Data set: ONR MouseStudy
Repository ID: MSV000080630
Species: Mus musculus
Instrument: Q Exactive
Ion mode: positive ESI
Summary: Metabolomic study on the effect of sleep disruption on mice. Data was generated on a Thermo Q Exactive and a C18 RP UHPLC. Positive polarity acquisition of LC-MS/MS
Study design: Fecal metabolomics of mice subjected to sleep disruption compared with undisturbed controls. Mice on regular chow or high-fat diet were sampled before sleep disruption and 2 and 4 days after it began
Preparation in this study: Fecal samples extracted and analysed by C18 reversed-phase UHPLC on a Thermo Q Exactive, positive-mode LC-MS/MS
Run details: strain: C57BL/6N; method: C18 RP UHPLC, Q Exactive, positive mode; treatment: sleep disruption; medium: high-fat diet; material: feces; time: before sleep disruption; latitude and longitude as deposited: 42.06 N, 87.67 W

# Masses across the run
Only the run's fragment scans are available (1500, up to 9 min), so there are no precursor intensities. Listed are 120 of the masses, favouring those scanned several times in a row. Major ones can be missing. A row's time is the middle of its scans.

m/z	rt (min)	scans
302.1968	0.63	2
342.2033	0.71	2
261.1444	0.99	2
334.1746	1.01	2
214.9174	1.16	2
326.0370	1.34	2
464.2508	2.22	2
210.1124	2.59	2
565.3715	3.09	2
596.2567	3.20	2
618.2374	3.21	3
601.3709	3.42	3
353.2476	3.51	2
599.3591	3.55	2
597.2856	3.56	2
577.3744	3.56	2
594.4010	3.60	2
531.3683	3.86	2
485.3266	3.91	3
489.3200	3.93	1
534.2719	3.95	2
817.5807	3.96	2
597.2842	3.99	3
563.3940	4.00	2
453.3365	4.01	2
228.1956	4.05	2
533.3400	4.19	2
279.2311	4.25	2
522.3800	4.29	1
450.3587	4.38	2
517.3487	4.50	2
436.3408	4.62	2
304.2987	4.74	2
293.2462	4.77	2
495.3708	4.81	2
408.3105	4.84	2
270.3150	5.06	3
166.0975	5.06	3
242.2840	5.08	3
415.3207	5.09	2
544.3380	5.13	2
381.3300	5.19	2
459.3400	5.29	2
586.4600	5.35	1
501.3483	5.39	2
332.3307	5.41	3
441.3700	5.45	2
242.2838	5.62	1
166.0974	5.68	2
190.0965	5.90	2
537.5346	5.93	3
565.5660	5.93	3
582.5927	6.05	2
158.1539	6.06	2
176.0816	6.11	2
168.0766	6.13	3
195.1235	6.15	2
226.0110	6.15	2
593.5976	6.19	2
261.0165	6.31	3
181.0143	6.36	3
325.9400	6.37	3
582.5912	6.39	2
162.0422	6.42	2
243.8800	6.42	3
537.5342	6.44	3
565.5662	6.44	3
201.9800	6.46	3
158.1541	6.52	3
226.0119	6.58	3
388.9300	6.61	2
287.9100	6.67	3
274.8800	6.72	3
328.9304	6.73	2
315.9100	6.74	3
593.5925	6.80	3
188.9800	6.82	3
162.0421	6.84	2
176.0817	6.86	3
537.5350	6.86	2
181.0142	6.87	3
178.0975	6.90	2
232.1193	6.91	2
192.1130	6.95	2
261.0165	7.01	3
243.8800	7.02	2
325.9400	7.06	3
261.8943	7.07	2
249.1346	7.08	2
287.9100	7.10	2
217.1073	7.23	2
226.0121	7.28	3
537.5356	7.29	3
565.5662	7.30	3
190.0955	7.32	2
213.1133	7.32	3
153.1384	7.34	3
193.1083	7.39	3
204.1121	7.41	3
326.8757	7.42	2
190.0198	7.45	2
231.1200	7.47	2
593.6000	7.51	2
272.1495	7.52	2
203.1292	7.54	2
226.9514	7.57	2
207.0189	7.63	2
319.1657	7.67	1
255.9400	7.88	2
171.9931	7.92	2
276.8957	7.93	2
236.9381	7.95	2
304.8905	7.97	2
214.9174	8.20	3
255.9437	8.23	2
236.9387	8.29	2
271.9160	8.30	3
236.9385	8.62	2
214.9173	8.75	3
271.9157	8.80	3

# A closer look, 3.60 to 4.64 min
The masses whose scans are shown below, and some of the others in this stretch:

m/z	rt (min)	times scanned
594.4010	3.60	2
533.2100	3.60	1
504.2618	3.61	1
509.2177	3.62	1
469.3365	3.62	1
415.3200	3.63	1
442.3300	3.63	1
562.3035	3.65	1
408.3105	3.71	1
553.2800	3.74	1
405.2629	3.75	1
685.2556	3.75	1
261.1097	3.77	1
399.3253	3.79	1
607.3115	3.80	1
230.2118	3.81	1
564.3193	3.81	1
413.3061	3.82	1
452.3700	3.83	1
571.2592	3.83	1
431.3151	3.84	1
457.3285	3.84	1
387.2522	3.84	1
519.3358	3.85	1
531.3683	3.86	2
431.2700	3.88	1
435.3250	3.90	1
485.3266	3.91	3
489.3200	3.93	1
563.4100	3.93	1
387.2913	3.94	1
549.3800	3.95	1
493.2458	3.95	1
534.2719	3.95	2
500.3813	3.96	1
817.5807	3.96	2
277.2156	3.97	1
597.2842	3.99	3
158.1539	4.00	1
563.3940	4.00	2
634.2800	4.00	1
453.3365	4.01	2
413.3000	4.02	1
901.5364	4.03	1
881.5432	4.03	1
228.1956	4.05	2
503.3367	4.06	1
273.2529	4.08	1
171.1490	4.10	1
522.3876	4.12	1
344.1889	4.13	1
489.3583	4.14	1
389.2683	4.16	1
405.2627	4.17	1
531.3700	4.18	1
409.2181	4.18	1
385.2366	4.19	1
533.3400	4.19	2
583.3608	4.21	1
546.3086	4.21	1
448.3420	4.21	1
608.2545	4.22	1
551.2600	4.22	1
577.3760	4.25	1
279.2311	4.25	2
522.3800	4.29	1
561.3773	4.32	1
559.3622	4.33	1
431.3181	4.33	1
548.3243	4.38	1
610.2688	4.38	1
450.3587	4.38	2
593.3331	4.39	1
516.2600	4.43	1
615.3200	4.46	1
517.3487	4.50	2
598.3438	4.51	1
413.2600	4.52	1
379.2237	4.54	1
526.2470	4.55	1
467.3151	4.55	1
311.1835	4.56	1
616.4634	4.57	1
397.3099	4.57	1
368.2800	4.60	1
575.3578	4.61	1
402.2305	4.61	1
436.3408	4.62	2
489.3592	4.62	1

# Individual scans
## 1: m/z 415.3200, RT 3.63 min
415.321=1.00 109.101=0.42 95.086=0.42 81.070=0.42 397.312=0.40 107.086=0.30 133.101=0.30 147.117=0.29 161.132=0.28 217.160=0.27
Level 3: related to the [M+H-H2O]+ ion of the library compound, CCOC(=O)CCC(C)C1CCC2C3CCC4CC(O)CCC4(C)C3CC(O)C12C, with +C (+12.0000 Da). That gives C27H43O3+. Treat the relationship as a lead only.
Peak assignments:
  415.321 = C27H43O3+ (precursor)
  397.312 = C27H41O2+ (H2O lost)
  161.132 = C12H17+
  147.117 = C11H15+
  133.101 = C10H13+
  109.101 = C8H13+
  107.086 = C8H11+
  95.086 = C7H11+
  81.070 = C6H9+

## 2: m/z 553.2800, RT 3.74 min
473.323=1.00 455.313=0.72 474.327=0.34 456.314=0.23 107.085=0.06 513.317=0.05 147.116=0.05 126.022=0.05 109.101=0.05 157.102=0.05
Likely formula C27H46O8S ([M+Na]+, ion C27H46NaO8S+). Likely class: Steroids and steroid derivatives.
Peak assignments:
  473.323 = C27H46NaO5+ (SO3 lost)
  455.313 = C27H44NaO4+ (H2O4S lost)
  157.102 = C12H13+
  147.116 = C11H15+
  109.101 = C8H13+
  107.085 = C8H11+

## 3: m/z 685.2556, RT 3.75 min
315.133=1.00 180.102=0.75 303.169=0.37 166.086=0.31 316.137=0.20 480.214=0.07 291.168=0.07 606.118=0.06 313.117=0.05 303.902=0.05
C36H40F3N2O6S+ fits the precursor's mass; [M+H]+ of C36H39F3N2O6S. Structure not assigned.

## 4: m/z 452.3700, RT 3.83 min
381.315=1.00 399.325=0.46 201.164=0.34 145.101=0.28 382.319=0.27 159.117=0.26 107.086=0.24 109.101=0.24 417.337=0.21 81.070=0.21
Likely formula C27H46O4 ([M+NH4]+, ion C27H50NO4+). Likely class: Steroids and steroid derivatives.
Possible structures for C27H46O4 [M+NH4]+ (probability):
  3alpha,7alpha,12alpha-trihydroxy-5beta-cholestan-26-al, CC(C=O)CCCC(C)C1CCC2C3C(O)CC4CC(O)CCC4(C)C3CC(O)C12C 0.12
  5-Cholestene-3beta,7alpha,12alpha,25-tetrol, CC(CCCC(C)(C)O)C1CCC2C3C(O)C=C4CC(O)CCC4(C)C3CC(O)C12C 0.04
  CC(CCC(O)C(C)(C)O)C1CCC2C3C(O)CC4CC(=O)CCC4(C)C3CCC12C 0.03
  not listed 0.81
Peak assignments:
  417.337 = C27H45O3+ (H2O + NH3 lost)
  399.325 = C27H43O2+ (2 H2O + NH3 lost)
  381.315 = C27H41O+
  201.164 = C15H21+
  159.117 = C12H15+
  145.101 = C11H13+
  109.101 = C8H13+
  107.086 = C8H11+
  81.070 = C6H9+

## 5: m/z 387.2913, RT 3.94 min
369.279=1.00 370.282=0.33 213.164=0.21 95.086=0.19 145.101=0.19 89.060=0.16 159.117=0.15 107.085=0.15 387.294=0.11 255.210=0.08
[M+H-2H2O]+ of C25H42O5, probably Cholic Acid, Methyl Ester, COC(=O)CCC(C)C1CCC2C3C(O)CC4CC(O)CCC4(C)C3CC(O)C12C. Likely class: Steroids and steroid derivatives.
Possible structures for C25H42O5 [M+H-2H2O]+ (probability):
  Cholic Acid, Methyl Ester, COC(=O)CCC(C)C1CCC2C3C(O)CC4CC(O)CCC4(C)C3CC(O)C12C 0.85
  not listed 0.15
Peak assignments:
  369.279 = C25H37O2+ (H2O lost)
  255.210 = C19H27+
  213.164 = C16H21+
  159.117 = C12H15+
  145.101 = C11H13+
  107.085 = C8H11+
  95.086 = C7H11+

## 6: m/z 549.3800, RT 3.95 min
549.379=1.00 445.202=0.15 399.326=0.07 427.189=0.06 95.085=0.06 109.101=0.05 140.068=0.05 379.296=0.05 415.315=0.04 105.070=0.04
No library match. No formula scored well. Fragments with one fitting formula: 109.101 C8H13+, 105.070 C8H9+, 95.085 C7H11+.

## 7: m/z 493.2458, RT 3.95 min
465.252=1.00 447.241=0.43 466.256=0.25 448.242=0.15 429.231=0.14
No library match. Tentative formulas, best first: C32H33N2O3+, score 0.19. Precursor loses CO to 465.252, CH2O2 to 447.241, CH2O2 + H2O to 429.231.

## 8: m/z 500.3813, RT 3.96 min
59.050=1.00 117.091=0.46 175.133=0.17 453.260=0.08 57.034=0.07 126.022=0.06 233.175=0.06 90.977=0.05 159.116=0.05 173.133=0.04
[M+NH4]+ of C24H50O9; best candidate, uncertain: PPG (8), CC(O)COC(C)COC(C)COC(C)COC(C)COC(C)COC(C)COC(C)CO. Likely class: Organooxygen compounds.
Possible structures for C24H50O9 [M+NH4]+ (probability):
  PPG (8), CC(O)COC(C)COC(C)COC(C)COC(C)COC(C)COC(C)COC(C)CO 0.70
  CC(O)COC(C)COC(C)COC(C)COCC(C)OCC(C)OCC(C)OCC(C)O 0.06
  not listed 0.24
Peak assignments:
  233.175 = C12H25O4+
  175.133 = C9H19O3+
  173.133 = C13H17+
  159.116 = C12H15+
  117.091 = C6H13O2+
  59.050 = C3H7O+
  57.034 = C3H5O+

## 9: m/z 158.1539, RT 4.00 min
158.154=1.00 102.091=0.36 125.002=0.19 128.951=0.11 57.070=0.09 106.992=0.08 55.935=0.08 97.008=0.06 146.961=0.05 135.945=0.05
Likely formula C9H19NO ([M+H]+, ion C9H20NO+).

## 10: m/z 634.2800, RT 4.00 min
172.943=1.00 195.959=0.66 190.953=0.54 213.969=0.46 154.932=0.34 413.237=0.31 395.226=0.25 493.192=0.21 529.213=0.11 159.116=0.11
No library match. No formula scored well. Fragments with one fitting formula: 159.116 C12H15+.

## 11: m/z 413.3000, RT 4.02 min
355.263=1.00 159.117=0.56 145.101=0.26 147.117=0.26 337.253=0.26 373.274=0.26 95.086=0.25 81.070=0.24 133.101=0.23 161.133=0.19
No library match. Tentative formulas, best first: C25H42NaO3+, score 0.22. Fragments with one fitting formula: 161.133 C12H17+, 159.117 C12H15+, 147.117 C11H15+, 145.101 C11H13+, 133.101 C10H13+, 95.086 C7H11+, 81.070 C6H9+.

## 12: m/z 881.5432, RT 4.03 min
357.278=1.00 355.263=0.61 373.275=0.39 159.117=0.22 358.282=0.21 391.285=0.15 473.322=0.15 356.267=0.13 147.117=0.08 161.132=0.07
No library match. No formula scored well. Fragments with one fitting formula: 161.132 C12H17+, 159.117 C12H15+, 147.117 C11H15+.

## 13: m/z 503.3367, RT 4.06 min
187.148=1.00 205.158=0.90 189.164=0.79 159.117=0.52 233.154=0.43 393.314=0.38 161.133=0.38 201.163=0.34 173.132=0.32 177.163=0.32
Likely formula C30H46O6 ([M+H]+, ion C30H47O6+). A better scan would help confirm this.
Peak assignments:
  393.314 = C28H41O+
  233.154 = C15H21O2+
  205.158 = C14H21O+
  201.163 = C15H21+
  189.164 = C14H21+
  187.148 = C14H19+
  177.163 = C13H21+
  173.132 = C13H17+
  161.133 = C12H17+
  159.117 = C12H15+

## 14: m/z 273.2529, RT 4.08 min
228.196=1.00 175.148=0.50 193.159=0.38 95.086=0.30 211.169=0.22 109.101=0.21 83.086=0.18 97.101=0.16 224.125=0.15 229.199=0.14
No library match. No formula scored well. Precursor loses C2H7N to 228.196. Fragments with one fitting formula: 97.101 C7H13+, 83.086 C6H11+.

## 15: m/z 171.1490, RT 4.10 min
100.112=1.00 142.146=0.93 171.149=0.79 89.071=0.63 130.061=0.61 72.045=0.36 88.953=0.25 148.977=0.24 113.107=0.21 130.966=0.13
Likely formula C9H18N2O ([M+H]+, ion C9H19N2O+).
Possible structures for C9H18N2O [M+H]+ (probability):
  2-amino-N-cyclohexylpropanamide, CC(N)C(=O)NC1CCCCC1 0.25
  1-Cyclohexyl-3-ethylurea, CCNC(=O)NC1CCCCC1 0.12
  not listed 0.63
Peak assignments:
  171.149 = C9H19N2O+ (precursor)
  113.107 = C6H13N2+ (C3H6O lost)
  100.112 = C6H14N+ (C3H5NO lost)
  89.071 = C3H9N2O+ (C6H10 lost)
  72.045 = C3H6NO+ (C6H13N lost)

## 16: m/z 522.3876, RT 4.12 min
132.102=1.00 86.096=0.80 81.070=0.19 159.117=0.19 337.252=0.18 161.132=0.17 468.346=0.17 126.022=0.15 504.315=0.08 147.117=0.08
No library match. Tentative formulas, best first: C27H57NO6P+, score 0.12. Fragments with one fitting formula: 161.132 C12H17+, 159.117 C12H15+, 147.117 C11H15+, 86.096 C5H12N+, 81.070 C6H9+.

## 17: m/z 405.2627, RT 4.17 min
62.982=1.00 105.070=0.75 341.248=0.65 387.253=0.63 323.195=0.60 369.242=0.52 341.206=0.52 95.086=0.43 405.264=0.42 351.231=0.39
Likely formula C24H36O5 ([M+H]+, ion C24H37O5+). Likely class: Steroids and steroid derivatives.
Possible structures for C24H36O5 [M+H]+ (probability):
  6,7-diketolithocholic acid, CC(CCC(=O)O)C1CCC2C3C(=O)C(=O)C4CC(O)CCC4(C)C3CCC12C 0.05
  CC(CCC(=O)O)C1CCC2C3CCC4CC(O)C(=O)C(=O)C4(C)C3CCC12C 0.04
  2beta,3beta-Dihydroxy-6-oxo-5alpha-chol-7-en-24-oic acid, CC(CCC(=O)O)C1CCC2C3=CC(=O)C4CC(O)C(O)CC4(C)C3CCC21C 0.04
  not listed 0.87
Peak assignments:
  405.264 = C24H37O5+ (precursor)
  387.253 = C24H35O4+ (H2O lost)
  369.242 = C24H33O3+ (2 H2O lost)
  351.231 = C24H31O2+ (3 H2O lost)
  341.248 = C23H33O2+ (CH2O2 + H2O lost)
  105.070 = C8H9+
  95.086 = C7H11+

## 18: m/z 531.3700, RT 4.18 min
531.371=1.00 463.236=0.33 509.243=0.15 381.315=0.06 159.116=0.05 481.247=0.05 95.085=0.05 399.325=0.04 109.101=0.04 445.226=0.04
Best ion formula, uncertain: C32H51O6+. A better scan would help confirm this.

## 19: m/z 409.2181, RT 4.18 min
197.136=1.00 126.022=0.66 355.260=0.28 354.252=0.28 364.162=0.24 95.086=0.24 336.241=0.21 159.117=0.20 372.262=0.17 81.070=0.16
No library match. No formula scored well. Precursor loses C2H7N to 364.162. Fragments with one fitting formula: 159.117 C12H15+, 95.086 C7H11+, 81.070 C6H9+.

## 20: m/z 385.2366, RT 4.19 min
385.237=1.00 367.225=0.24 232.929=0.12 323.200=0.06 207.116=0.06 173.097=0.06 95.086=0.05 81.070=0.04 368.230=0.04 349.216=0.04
Best ion formula, uncertain: C24H33O4+.
Peak assignments:
  385.237 = C24H33O4+ (precursor)
  367.225 = C24H31O3+ (H2O lost)
  349.216 = C24H29O2+ (2 H2O lost)
  323.200 = C22H27O2+ (C2H6O2 lost)
  207.116 = C16H15+
  173.097 = C12H13O+
  95.086 = C7H11+
  81.070 = C6H9+

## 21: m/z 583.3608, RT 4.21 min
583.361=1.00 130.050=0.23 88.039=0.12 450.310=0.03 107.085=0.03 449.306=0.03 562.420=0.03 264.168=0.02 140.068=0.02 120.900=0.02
Best ion formula, uncertain: C33H52NaO7+. This ion alone may not settle the call.

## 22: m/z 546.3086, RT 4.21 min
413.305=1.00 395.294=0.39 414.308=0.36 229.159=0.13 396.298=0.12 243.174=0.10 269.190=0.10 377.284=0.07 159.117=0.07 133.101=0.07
Best ion formula, uncertain: C27H48NO8S+.

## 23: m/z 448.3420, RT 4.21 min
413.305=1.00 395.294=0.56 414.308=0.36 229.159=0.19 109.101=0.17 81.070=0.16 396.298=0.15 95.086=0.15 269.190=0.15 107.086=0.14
[M+NH4]+ of C27H42O4; a weak lead is CC(CCCC(C)C1CCC2C3C(O)CC4=CC(=O)CCC4(C)C3CCC12C)C(=O)O or something close to it. Likely class: Steroids and steroid derivatives.
Possible structures for C27H42O4 [M+NH4]+ (probability):
  CC(CCCC(C)C1CCC2C3C(O)CC4=CC(=O)CCC4(C)C3CCC12C)C(=O)O 0.28
  not listed 0.72
Peak assignments:
  413.305 = C27H41O3+ (H2O + NH3 lost)
  395.294 = C27H39O2+ (2 H2O + NH3 lost)
  229.159 = C16H21O+
  109.101 = C8H13+
  107.086 = C8H11+
  95.086 = C7H11+
  81.070 = C6H9+

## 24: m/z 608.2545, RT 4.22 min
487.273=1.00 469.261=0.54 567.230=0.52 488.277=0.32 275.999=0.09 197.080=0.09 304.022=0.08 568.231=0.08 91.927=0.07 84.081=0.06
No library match. Tentative formulas, best first: C27H46NO10S2+, score 0.09. Fragments with one fitting formula: 84.081 C5H10N+.

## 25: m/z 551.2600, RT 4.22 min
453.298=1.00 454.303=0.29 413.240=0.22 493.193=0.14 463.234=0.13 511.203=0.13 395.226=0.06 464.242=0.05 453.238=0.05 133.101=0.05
Best ion formula, uncertain: C27H44NaO8S+. A better scan would help confirm this.
Peak assignments:
  453.298 = C27H42NaO4+ (H2O4S lost)
  395.226 = C22H35O4S+
  133.101 = C10H13+

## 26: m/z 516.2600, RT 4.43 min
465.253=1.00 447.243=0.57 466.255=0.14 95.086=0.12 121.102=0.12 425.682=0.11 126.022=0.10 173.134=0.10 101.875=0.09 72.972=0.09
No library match. No formula scored well. Fragments with one fitting formula: 121.102 C9H13+, 95.086 C7H11+.

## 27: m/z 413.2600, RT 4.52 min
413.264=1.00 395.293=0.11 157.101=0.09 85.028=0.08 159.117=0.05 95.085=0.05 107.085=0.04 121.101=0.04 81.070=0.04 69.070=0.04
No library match. No formula scored well. Fragments with one fitting formula: 159.117 C12H15+, 157.101 C12H13+, 121.101 C9H13+, 107.085 C8H11+, 95.085 C7H11+, 85.028 C4H5O2+, 81.070 C6H9+, 69.070 C5H9+.

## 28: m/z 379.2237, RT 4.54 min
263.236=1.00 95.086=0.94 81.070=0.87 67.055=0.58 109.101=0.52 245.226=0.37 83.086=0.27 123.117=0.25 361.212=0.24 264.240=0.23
Best ion formula, uncertain: C18H36O6P+. This ion alone may not settle the call.
Peak assignments:
  361.212 = C18H34O5P+ (H2O lost)
  123.117 = C9H15+
  109.101 = C8H13+
  95.086 = C7H11+
  83.086 = C6H11+
  81.070 = C6H9+
  67.055 = C5H7+

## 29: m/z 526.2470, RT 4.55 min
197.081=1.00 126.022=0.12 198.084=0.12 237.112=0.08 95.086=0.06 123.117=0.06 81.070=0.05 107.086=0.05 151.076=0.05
Best ion formula, uncertain: C26H40NO8S+. A better scan would help confirm this.
Possible structures for C26H39NO8S [M+H]+ (probability):
  COc1c(O)c(C)c(CC=C(C)CCC=C(C)CCC=C(C)C(=O)NCCS(=O)(=O)O)c(O)c1OC (in silico) 0.10
  not listed 0.90
Peak assignments:
  237.112 = C13H17O4+
  197.081 = C10H13O4+
  151.076 = C9H11O2+
  126.022 = C2H8NO3S+
  123.117 = C9H15+
  107.086 = C8H11+
  95.086 = C7H11+
  81.070 = C6H9+

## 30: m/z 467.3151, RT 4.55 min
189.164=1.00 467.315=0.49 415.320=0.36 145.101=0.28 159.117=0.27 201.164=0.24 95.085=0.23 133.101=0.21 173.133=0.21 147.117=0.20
The ion is C30H43O4+. A better scan would help confirm this.
Peak assignments:
  467.315 = C30H43O4+ (precursor)
  201.164 = C15H21+
  189.164 = C14H21+
  173.133 = C13H17+
  159.117 = C12H15+
  147.117 = C11H15+
  145.101 = C11H13+
  133.101 = C10H13+
  95.085 = C7H11+

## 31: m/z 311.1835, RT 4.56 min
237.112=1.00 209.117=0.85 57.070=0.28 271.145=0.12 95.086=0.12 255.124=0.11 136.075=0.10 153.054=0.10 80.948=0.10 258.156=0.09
Best ion formula, uncertain: C17H27O5+. A better scan would help confirm this.
Peak assignments:
  255.124 = C13H19O5+ (C4H8 lost)
  237.112 = C13H17O4+ (C4H10O lost)
  209.117 = C12H17O3+
  153.054 = C8H9O3+
  95.086 = C7H11+
  57.070 = C4H9+

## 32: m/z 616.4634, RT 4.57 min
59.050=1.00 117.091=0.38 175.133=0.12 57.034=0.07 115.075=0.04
[M+NH4]+ of C30H62O11, probably PPG (10), CC(O)COC(C)COC(C)COC(C)COC(C)COC(C)COC(C)COC(C)COC(C)COC(C)CO. Likely class: Organooxygen compounds.
Possible structures for C30H62O11 [M+NH4]+ (probability):
  PPG (10), CC(O)COC(C)COC(C)COC(C)COC(C)COC(C)COC(C)COC(C)COC(C)COC(C)CO 0.81
  CC(O)COC(C)COC(C)COC(C)COC(C)COCC(C)OCC(C)OCC(C)OCC(C)OCC(C)O 0.06
  not listed 0.13
Peak assignments:
  175.133 = C9H19O3+
  117.091 = C6H13O2+
  115.075 = C6H11O2+
  59.050 = C3H7O+
  57.034 = C3H5O+

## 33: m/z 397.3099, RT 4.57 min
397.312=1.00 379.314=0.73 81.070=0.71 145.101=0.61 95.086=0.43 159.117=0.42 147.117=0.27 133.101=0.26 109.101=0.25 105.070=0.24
The ion is C27H41O2+. Likely class: Steroids and steroid derivatives.
Possible structures (probability):
  3beta,7alpha-Dihydroxy-5-cholestenoate, CC(CCCC(C)C1CCC2C3C(O)C=C4CC(O)CCC4(C)C3CCC12C)C(=O)O as [M+H-2H2O]+ 0.22
  CC(CCCC(C)C1CCC2C3C=CC4=CC(O)CCC4(C)C3CCC12C)C(=O)O as [M+H-H2O]+ 0.04
  3beta,4beta-dihydroxycholest-5-en-26-oate, CC(CCCC(C)C1CCC2C3CC=C4C(O)C(O)CCC4(C)C3CCC12C)C(=O)O as [M+H-2H2O]+ 0.04
  not listed 0.70
Peak assignments:
  397.312 = C27H41O2+ (precursor)
  159.117 = C12H15+
  147.117 = C11H15+
  145.101 = C11H13+
  133.101 = C10H13+
  109.101 = C8H13+
  105.070 = C8H9+
  95.086 = C7H11+
  81.070 = C6H9+

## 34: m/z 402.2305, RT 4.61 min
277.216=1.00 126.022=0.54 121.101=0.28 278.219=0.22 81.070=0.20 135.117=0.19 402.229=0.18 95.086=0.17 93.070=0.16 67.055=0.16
Tentatively the lipid FA 18:3;O amide of taurine (C20H35NO5S, [M+H]+).
Peak assignments:
  402.229 = C20H36NO5S+ (precursor)
  277.216 = C18H29O2+
  135.117 = C10H15+
  126.022 = C2H8NO3S+
  121.101 = C9H13+
  95.086 = C7H11+
  93.070 = C7H9+
  81.070 = C6H9+
  67.055 = C5H7+

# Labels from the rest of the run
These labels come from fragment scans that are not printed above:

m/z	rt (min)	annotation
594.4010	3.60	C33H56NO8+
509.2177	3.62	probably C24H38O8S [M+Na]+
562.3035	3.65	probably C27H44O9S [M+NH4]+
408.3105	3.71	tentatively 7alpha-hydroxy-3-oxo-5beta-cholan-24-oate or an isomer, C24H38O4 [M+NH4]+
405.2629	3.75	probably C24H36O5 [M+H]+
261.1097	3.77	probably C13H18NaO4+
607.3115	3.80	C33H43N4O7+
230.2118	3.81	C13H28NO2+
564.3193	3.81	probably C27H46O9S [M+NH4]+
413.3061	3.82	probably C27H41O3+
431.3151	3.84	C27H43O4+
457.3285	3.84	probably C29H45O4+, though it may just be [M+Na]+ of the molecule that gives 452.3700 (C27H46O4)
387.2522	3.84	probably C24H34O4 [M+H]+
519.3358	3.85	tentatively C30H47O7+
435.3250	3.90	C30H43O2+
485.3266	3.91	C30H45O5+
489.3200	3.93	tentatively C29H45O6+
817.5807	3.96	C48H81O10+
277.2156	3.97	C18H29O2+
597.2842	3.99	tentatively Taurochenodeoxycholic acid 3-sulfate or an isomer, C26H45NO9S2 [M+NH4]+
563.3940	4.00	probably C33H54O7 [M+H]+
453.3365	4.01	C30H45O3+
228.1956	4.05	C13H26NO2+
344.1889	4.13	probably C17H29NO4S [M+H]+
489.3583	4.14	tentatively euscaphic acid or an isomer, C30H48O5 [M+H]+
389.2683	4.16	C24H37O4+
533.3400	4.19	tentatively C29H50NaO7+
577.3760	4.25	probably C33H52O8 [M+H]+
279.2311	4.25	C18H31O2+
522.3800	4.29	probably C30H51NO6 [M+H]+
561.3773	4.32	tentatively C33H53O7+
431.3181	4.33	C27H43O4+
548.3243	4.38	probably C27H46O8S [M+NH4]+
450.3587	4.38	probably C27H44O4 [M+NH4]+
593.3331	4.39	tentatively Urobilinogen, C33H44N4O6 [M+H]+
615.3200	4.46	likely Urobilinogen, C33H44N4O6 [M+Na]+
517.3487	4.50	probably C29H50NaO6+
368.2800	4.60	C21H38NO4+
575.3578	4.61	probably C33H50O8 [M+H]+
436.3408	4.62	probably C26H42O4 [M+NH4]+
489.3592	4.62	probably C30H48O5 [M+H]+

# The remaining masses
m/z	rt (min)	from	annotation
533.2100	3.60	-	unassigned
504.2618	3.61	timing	probably [M+NH4]+ of the molecule that gives 509.2177 (C24H38O8S)
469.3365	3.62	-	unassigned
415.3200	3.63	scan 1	C27H43O3+
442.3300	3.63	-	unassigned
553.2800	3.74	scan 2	probably C27H46O8S [M+Na]+
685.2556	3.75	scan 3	probably C36H39F3N2O6S [M+H]+
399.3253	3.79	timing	probably [M+H-2H2O]+ of the molecule that gives 452.3700 (C27H46O4)
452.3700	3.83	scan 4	probably C27H46O4 [M+NH4]+
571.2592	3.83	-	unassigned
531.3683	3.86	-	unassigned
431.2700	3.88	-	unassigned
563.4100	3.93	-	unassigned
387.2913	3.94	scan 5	likely Cholic Acid, Methyl Ester, C25H42O5 [M+H-2H2O]+
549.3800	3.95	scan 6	unassigned
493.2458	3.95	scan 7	unassigned
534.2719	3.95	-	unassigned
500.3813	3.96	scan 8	tentatively PPG (8), C24H50O9 [M+NH4]+, usually a lab contaminant
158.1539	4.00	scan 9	probably C9H19NO [M+H]+
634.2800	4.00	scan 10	unassigned
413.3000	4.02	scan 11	unassigned
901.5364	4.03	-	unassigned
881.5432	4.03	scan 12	unassigned
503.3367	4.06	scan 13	probably C30H46O6 [M+H]+
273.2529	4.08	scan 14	unassigned
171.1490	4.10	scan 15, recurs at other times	probably C9H18N2O [M+H]+ (perhaps background, or a peak's tail)
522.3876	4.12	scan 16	unassigned
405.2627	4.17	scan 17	probably C24H36O5 [M+H]+
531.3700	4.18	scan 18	tentatively C32H51O6+
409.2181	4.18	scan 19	unassigned
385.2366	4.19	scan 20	tentatively C24H33O4+
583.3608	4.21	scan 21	tentatively C33H52NaO7+
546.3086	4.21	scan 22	tentatively C27H48NO8S+
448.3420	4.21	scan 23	tentatively CC(CCCC(C)C1CCC2C3C(O)CC4=CC(=O)CCC4(C)C3CCC12C)C(=O)O or an isomer, C27H42O4 [M+NH4]+
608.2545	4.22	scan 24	unassigned
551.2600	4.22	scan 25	tentatively C27H44NaO8S+
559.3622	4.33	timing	probably [M+H-H2O]+ of the molecule that gives 577.3760 (C33H52O8)
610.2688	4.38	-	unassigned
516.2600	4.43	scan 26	unassigned
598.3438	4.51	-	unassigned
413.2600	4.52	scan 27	unassigned
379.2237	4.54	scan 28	tentatively C18H36O6P+
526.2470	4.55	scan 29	tentatively C26H40NO8S+
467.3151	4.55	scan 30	probably C30H43O4+
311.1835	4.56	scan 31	tentatively C17H27O5+
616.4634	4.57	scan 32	likely PPG (10), C30H62O11 [M+NH4]+, usually a lab contaminant
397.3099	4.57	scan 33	C27H41O2+
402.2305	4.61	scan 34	tentatively FA 18:3;O amide of taurine, C20H35NO5S [M+H]+

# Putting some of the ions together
- At 3.62 min, 2 masses probably come from one molecule, C24H38O8S: 509.2177 [M+Na]+ and 504.2618 [M+NH4]+.
- At 3.83 min, 2 masses probably come from one molecule, C27H46O4: 452.3700 [M+NH4]+ and 399.3253 [M+H-2H2O]+.
- At 4.25 min, 2 masses probably come from one molecule, C33H52O8: 577.3760 [M+H]+ and 559.3622 [M+H-H2O]+.